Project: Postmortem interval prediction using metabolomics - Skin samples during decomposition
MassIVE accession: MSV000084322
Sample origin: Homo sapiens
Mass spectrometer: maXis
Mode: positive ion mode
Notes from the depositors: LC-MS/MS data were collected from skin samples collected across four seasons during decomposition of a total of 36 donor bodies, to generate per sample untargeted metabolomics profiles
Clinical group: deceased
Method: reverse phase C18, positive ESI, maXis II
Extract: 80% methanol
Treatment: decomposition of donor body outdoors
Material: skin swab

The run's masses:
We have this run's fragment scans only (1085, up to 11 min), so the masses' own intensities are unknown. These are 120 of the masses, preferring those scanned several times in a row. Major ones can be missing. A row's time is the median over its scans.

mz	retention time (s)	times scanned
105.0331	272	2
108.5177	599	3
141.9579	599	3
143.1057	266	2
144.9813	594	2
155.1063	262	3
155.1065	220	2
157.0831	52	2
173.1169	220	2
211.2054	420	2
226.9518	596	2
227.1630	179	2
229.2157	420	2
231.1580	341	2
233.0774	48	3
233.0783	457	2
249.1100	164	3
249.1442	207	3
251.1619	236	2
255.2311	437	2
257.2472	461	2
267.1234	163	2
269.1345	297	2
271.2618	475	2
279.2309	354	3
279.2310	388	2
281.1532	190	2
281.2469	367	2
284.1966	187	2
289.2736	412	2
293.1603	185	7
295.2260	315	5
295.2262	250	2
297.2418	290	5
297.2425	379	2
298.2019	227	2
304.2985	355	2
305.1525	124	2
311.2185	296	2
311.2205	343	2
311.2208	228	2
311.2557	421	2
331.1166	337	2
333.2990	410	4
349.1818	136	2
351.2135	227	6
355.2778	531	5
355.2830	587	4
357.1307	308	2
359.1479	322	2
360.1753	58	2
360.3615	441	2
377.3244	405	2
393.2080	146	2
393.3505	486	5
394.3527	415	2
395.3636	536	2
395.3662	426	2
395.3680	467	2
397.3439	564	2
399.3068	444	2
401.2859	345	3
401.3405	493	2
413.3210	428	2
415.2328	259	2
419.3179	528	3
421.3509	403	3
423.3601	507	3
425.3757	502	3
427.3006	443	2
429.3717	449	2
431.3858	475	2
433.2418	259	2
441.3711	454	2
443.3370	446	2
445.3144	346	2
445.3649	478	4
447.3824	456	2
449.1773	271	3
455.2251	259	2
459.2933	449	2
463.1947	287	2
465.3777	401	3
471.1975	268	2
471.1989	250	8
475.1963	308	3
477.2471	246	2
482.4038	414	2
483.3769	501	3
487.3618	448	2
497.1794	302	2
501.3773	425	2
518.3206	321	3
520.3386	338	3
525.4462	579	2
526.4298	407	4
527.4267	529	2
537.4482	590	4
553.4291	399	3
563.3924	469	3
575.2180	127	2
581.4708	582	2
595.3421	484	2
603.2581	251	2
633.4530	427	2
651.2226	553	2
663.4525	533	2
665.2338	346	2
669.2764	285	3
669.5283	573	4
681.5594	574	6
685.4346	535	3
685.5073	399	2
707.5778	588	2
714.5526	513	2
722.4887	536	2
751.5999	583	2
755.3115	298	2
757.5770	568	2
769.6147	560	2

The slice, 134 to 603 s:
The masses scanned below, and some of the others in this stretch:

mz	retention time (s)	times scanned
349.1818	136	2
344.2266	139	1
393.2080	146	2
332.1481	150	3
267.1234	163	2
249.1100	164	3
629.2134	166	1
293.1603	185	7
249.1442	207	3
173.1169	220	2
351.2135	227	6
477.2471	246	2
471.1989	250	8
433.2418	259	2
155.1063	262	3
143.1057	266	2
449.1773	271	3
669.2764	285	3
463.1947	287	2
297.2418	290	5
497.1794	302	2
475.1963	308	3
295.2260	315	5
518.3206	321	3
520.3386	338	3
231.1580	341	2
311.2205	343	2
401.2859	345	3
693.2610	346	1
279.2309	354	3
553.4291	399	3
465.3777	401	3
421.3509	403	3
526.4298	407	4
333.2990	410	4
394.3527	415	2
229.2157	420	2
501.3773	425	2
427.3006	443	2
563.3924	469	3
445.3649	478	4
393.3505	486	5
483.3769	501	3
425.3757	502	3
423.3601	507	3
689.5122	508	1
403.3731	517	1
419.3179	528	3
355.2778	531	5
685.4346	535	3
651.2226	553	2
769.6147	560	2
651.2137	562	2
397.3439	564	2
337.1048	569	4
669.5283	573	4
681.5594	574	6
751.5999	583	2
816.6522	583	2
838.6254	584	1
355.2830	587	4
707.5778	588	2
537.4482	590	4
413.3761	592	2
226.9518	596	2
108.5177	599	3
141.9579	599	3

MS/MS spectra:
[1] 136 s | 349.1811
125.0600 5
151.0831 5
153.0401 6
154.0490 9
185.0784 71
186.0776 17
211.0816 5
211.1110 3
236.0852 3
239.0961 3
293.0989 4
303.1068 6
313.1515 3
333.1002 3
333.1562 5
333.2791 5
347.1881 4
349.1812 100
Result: heptaethylene glycol, OCCOCCOCCOCCOCCOCCOCCO; C14H30O8, [M+Na]+. No standard was run. This ion alone may not settle the call. Estimated probability 0.91.
Peak assignments: m/z 125.0600 C7H9O2+; m/z 153.0401 C4H9O6+; m/z 185.0784 C7H14NaO4+; m/z 211.0816 C7H15O7+; m/z 349.1812 precursor

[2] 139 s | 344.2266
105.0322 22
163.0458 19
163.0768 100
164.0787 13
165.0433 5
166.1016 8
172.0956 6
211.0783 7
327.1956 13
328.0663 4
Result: Appears at about the same time as scan 1, and together they fit one molecule, C14H30O8, as [M+Na]+ there and [M+NH4]+ here. heptaethylene glycol, OCCOCCOCCOCCOCCOCCOCCO; C14H30O8, [M+NH4]+. No standard was run. Estimated probability 0.91.
Peak assignments: m/z 105.0322 C7H5O+; m/z 163.0768 C10H11O2+; m/z 172.0956 C8H14NO3+
Ranked candidates for C14H30O8 [M+NH4]+: heptaethylene glycol, OCCOCCOCCOCCOCCOCCOCCO (91%); something else (9%)

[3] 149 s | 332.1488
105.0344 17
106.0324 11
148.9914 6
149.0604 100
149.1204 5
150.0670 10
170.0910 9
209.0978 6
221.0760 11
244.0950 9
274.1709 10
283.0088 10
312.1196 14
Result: Diethylene glycol dibenzoate, O=C(OCCOCCOC(=O)c1ccccc1)c1ccccc1; C18H18O5, [M+NH4]+. No standard was run. Estimated probability 0.92. Class: Benzene and substituted derivatives.
Peak assignments: m/z 105.0344 C7H5O+ benzoyl; m/z 149.0604 C9H9O2+; m/z 209.0978 C15H13O+; m/z 244.0950 C14H14NO3+
Ranked candidates for C18H18O5 [M+NH4]+: Diethylene glycol dibenzoate, O=C(OCCOCCOC(=O)c1ccccc1)c1ccccc1 (92%); something else (8%)

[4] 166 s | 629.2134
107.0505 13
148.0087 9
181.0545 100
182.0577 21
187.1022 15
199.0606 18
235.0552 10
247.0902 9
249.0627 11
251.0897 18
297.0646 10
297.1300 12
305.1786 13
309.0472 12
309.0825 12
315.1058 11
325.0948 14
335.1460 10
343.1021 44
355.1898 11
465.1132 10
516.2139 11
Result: Ion C28H37O16+, likely [M+H]+ of C28H36O16; structure open. This scan alone may not settle the call. Estimated probability 0.73.
Peak assignments: m/z 107.0505 C7H7O+; m/z 199.0606 C9H11O5+; m/z 249.0627 C9H13O8+; m/z 251.0897 C13H15O5+; m/z 297.1300 C22H17O+; m/z 309.0472 C10H13O11+; m/z 309.0825 C11H17O10+; m/z 315.1058 C14H19O8+; m/z 325.0948 C15H17O8+; m/z 343.1021 C15H19O9+; m/z 355.1898 C22H27O4+; m/z 465.1132 C25H21O9+

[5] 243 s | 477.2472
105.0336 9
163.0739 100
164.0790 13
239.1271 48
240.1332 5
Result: Composition C26H37O8+; not identified further. Estimated probability 0.99. Class: Benzene and substituted derivatives.
Peak assignments: m/z 105.0336 C7H5O+; m/z 163.0739 C10H11O2+; m/z 239.1271 C13H19O4+

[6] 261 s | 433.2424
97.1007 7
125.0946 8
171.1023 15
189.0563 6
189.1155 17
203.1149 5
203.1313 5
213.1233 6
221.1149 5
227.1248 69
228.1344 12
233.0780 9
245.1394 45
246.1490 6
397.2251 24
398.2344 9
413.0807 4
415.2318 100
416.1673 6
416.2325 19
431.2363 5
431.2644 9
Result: Tentative composition C21H37O9+.
Peak assignments: m/z 97.1007 C7H13+; m/z 125.0946 C8H13O+; m/z 171.1023 C9H15O3+; m/z 189.0563 C11H9O3+; m/z 221.1149 C13H17O3+; m/z 245.1394 C12H21O5+; m/z 397.2251 C21H33O7+; m/z 415.2318 C21H35O8+

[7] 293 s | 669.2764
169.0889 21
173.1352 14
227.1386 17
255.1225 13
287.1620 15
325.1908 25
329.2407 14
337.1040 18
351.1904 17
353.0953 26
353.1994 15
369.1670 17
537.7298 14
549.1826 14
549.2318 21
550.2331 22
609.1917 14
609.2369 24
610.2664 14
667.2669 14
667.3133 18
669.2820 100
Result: Formula C36H39F3N2O7 ([M+H]+), rings plus double bonds: 17. No structure assigned.
Peak assignments: m/z 173.1352 C10H18FO+; m/z 609.2369 C33H35F2N2O7+; m/z 669.2820 precursor

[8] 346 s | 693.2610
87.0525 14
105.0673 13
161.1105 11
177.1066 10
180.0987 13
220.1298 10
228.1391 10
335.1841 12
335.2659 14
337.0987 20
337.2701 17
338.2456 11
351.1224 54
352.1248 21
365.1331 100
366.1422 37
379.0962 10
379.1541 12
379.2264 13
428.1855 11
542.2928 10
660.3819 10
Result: No annotation.

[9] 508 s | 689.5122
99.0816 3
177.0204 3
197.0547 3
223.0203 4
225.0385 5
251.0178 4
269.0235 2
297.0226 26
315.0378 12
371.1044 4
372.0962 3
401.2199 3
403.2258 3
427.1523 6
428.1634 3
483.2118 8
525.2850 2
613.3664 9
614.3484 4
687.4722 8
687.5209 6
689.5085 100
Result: Unassigned.

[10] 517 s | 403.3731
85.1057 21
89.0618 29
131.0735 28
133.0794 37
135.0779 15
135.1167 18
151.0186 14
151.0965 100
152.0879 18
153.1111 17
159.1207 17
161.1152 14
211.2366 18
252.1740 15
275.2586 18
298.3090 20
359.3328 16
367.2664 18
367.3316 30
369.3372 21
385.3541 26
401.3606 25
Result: Tentative composition C24H51O4+. This scan alone may not settle the call. Much of the strong signal is not assigned to this ion.

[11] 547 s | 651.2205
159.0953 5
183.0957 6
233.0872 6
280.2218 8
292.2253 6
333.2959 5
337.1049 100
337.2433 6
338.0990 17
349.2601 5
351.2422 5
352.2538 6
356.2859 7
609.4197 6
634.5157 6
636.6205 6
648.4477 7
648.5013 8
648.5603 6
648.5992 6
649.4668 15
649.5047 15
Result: Composition C36H36NaO10+; not identified further. This scan alone may not settle the call. Estimated probability 0.96.

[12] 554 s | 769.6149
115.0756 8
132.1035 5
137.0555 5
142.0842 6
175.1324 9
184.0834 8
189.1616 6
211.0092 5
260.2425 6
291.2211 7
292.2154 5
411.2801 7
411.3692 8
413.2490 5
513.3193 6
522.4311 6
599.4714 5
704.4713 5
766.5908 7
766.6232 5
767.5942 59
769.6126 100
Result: Tentative composition C43H86NaO9+. This ion alone may not settle the call.

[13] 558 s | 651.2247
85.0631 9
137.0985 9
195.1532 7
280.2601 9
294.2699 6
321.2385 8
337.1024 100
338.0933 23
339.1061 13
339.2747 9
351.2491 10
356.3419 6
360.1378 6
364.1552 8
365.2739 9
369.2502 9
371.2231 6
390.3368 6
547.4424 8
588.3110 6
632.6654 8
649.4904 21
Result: Tentative composition C36H36NaO10+. This scan alone may not settle the call. Estimated probability 0.77.
Peak assignments: m/z 85.0631 C5H9O+

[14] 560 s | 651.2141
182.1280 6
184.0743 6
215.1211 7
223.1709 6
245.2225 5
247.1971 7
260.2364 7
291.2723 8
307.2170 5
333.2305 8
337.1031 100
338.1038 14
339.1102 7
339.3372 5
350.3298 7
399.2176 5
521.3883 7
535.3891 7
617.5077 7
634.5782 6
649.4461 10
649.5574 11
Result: Tentative composition C36H36NaO10+. This scan alone may not settle the call. Estimated probability 0.88.
Peak assignments: m/z 223.1709 C14H23O2+

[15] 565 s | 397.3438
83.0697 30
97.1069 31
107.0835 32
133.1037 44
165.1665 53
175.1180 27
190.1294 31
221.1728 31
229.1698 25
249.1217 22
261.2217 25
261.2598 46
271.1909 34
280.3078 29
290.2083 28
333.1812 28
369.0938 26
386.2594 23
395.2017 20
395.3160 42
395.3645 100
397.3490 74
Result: Tentative composition C28H45O+. This scan alone may not settle the call. Much of the strong signal is not assigned to this ion.

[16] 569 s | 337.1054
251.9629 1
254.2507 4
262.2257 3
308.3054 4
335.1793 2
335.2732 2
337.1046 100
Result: Tentative composition C18H18NaO5+. This ion alone may not settle the call.

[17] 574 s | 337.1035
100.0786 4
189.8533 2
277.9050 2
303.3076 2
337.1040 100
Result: Tentative composition C18H18NaO5+. This ion alone may not settle the call.

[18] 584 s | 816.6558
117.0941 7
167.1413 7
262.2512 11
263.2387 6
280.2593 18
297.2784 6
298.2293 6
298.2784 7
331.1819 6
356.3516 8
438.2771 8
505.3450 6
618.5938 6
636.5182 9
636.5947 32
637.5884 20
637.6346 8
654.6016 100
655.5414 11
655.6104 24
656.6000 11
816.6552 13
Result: Ion C46H90NO10+, likely [M+H]+ of C46H89NO10; structure open. Estimated probability 0.87. Class: Sphingolipids.
Peak assignments: m/z 167.1413 C11H19O+; m/z 262.2512 C18H32N+; m/z 263.2387 C18H31O+; m/z 297.2784 C19H37O2+; m/z 356.3516 C22H46NO2+; m/z 618.5938 C44H76N+; m/z 636.5947 C40H78NO4+; m/z 637.5884 C44H77O2+; m/z 637.6346 C45H81O+; m/z 654.6016 C40H80NO5+; m/z 656.6000 C43H78NO3+; m/z 816.6552 precursor

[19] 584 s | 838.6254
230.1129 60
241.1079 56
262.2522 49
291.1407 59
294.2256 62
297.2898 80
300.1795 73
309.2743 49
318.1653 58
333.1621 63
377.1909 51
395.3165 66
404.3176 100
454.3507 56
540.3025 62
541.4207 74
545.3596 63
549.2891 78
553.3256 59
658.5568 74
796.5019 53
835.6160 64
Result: Likely the lipid HexCer 40:1;O4 (C46H89NO10, [M+Na]+). This ion alone may not settle the call. Estimated probability 0.77.
Peak assignments: m/z 241.1079 C12H17O5+; m/z 294.2256 C14H32NO5+; m/z 309.2743 C18H38NaO2+

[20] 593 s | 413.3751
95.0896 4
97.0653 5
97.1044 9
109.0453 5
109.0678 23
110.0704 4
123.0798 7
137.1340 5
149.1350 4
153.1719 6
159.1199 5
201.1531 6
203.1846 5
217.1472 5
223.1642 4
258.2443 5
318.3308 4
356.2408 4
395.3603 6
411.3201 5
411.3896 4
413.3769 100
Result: Tentative composition C29H49O+. This scan alone may not settle the call.

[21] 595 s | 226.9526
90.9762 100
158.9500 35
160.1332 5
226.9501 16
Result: Reads as salt cluster ion. This scan alone may not settle the call. Estimated probability 0.95.

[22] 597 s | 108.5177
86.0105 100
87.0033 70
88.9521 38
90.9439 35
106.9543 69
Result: Reads as inorganic or metal-containing ion. This scan alone may not settle the call. Estimated probability 0.77.

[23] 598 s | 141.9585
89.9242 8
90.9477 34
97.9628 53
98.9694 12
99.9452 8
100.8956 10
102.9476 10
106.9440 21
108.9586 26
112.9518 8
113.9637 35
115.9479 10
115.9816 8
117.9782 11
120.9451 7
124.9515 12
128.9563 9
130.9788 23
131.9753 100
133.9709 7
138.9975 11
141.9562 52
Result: Reads as inorganic or metal-containing ion. This scan alone may not settle the call. Estimated probability 0.78.

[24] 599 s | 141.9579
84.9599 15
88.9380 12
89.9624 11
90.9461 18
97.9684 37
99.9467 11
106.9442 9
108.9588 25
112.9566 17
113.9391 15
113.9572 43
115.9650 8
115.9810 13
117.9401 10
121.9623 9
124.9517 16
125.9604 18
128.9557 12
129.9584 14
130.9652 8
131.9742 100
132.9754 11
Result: Reads as inorganic or metal-containing ion. This scan alone may not settle the call. Estimated probability 0.78.

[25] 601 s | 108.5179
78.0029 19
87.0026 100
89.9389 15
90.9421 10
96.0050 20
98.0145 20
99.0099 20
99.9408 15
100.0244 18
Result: Reads as inorganic or metal-containing ion. This scan alone may not settle the call. Estimated probability 0.77.

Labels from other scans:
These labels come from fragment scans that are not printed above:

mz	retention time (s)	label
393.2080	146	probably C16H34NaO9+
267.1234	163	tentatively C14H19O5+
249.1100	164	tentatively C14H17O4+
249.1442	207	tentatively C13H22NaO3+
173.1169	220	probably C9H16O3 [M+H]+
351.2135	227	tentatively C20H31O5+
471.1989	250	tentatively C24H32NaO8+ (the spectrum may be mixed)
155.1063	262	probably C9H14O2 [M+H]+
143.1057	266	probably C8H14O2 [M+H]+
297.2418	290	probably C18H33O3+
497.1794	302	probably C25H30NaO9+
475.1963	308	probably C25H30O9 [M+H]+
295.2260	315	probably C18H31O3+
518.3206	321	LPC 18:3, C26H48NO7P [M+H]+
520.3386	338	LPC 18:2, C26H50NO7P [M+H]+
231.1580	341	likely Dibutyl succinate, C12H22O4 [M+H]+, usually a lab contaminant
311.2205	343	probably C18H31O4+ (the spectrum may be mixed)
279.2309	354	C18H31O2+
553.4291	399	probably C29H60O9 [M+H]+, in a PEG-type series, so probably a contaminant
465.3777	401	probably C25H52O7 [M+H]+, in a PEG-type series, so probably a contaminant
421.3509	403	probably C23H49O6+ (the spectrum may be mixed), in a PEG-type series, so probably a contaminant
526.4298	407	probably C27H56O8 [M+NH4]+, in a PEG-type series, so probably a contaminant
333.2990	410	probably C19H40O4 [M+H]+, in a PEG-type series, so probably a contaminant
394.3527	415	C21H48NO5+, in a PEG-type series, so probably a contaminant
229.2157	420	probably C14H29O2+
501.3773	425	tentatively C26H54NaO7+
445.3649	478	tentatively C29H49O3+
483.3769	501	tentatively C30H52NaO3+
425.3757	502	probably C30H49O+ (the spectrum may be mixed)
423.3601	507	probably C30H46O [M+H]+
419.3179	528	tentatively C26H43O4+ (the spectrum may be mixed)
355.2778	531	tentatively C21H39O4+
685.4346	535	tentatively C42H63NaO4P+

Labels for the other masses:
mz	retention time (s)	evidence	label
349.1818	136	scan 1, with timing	probably [M+Na]+ of the molecule that gives 344.2266 (heptaethylene glycol), usually a lab contaminant
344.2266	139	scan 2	heptaethylene glycol, C14H30O8 [M+NH4]+, usually a lab contaminant
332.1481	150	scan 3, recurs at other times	Diethylene glycol dibenzoate, C18H18O5 [M+NH4]+, usually a lab contaminant (perhaps background, or a peak's tail)
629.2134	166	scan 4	probably C28H36O16 [M+H]+
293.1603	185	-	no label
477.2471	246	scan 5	C26H37O8+
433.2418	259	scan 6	tentatively C21H37O9+
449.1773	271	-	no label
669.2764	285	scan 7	probably C36H39F3N2O7 [M+H]+
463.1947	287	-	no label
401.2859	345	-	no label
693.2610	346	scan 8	no label
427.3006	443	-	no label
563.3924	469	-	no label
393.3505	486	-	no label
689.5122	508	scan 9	no label
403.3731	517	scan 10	tentatively C24H51O4+ (the spectrum may be mixed)
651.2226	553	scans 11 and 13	probably C36H36NaO10+
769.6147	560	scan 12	tentatively C43H86NaO9+
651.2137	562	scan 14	tentatively C36H36NaO10+
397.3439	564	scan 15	tentatively C28H45O+ (the spectrum may be mixed)
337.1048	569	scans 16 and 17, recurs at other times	tentatively C18H18NaO5+ (perhaps background, or a peak's tail)
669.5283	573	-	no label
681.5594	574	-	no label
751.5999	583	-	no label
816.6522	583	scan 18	probably C46H89NO10 [M+H]+
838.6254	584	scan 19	likely HexCer 40:1;O4, C46H89NO10 [M+Na]+
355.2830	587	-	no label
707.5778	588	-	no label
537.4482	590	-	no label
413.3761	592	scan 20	tentatively C29H49O+
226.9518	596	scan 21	probably a salt cluster ion
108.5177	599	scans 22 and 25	probably an inorganic or metal-containing ion
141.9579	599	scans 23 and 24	probably an inorganic or metal-containing ion

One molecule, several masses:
- At 139 s, 2 masses probably come from one molecule, heptaethylene glycol (C14H30O8), usually a lab contaminant: 344.2266 [M+NH4]+ and 349.1818 [M+Na]+.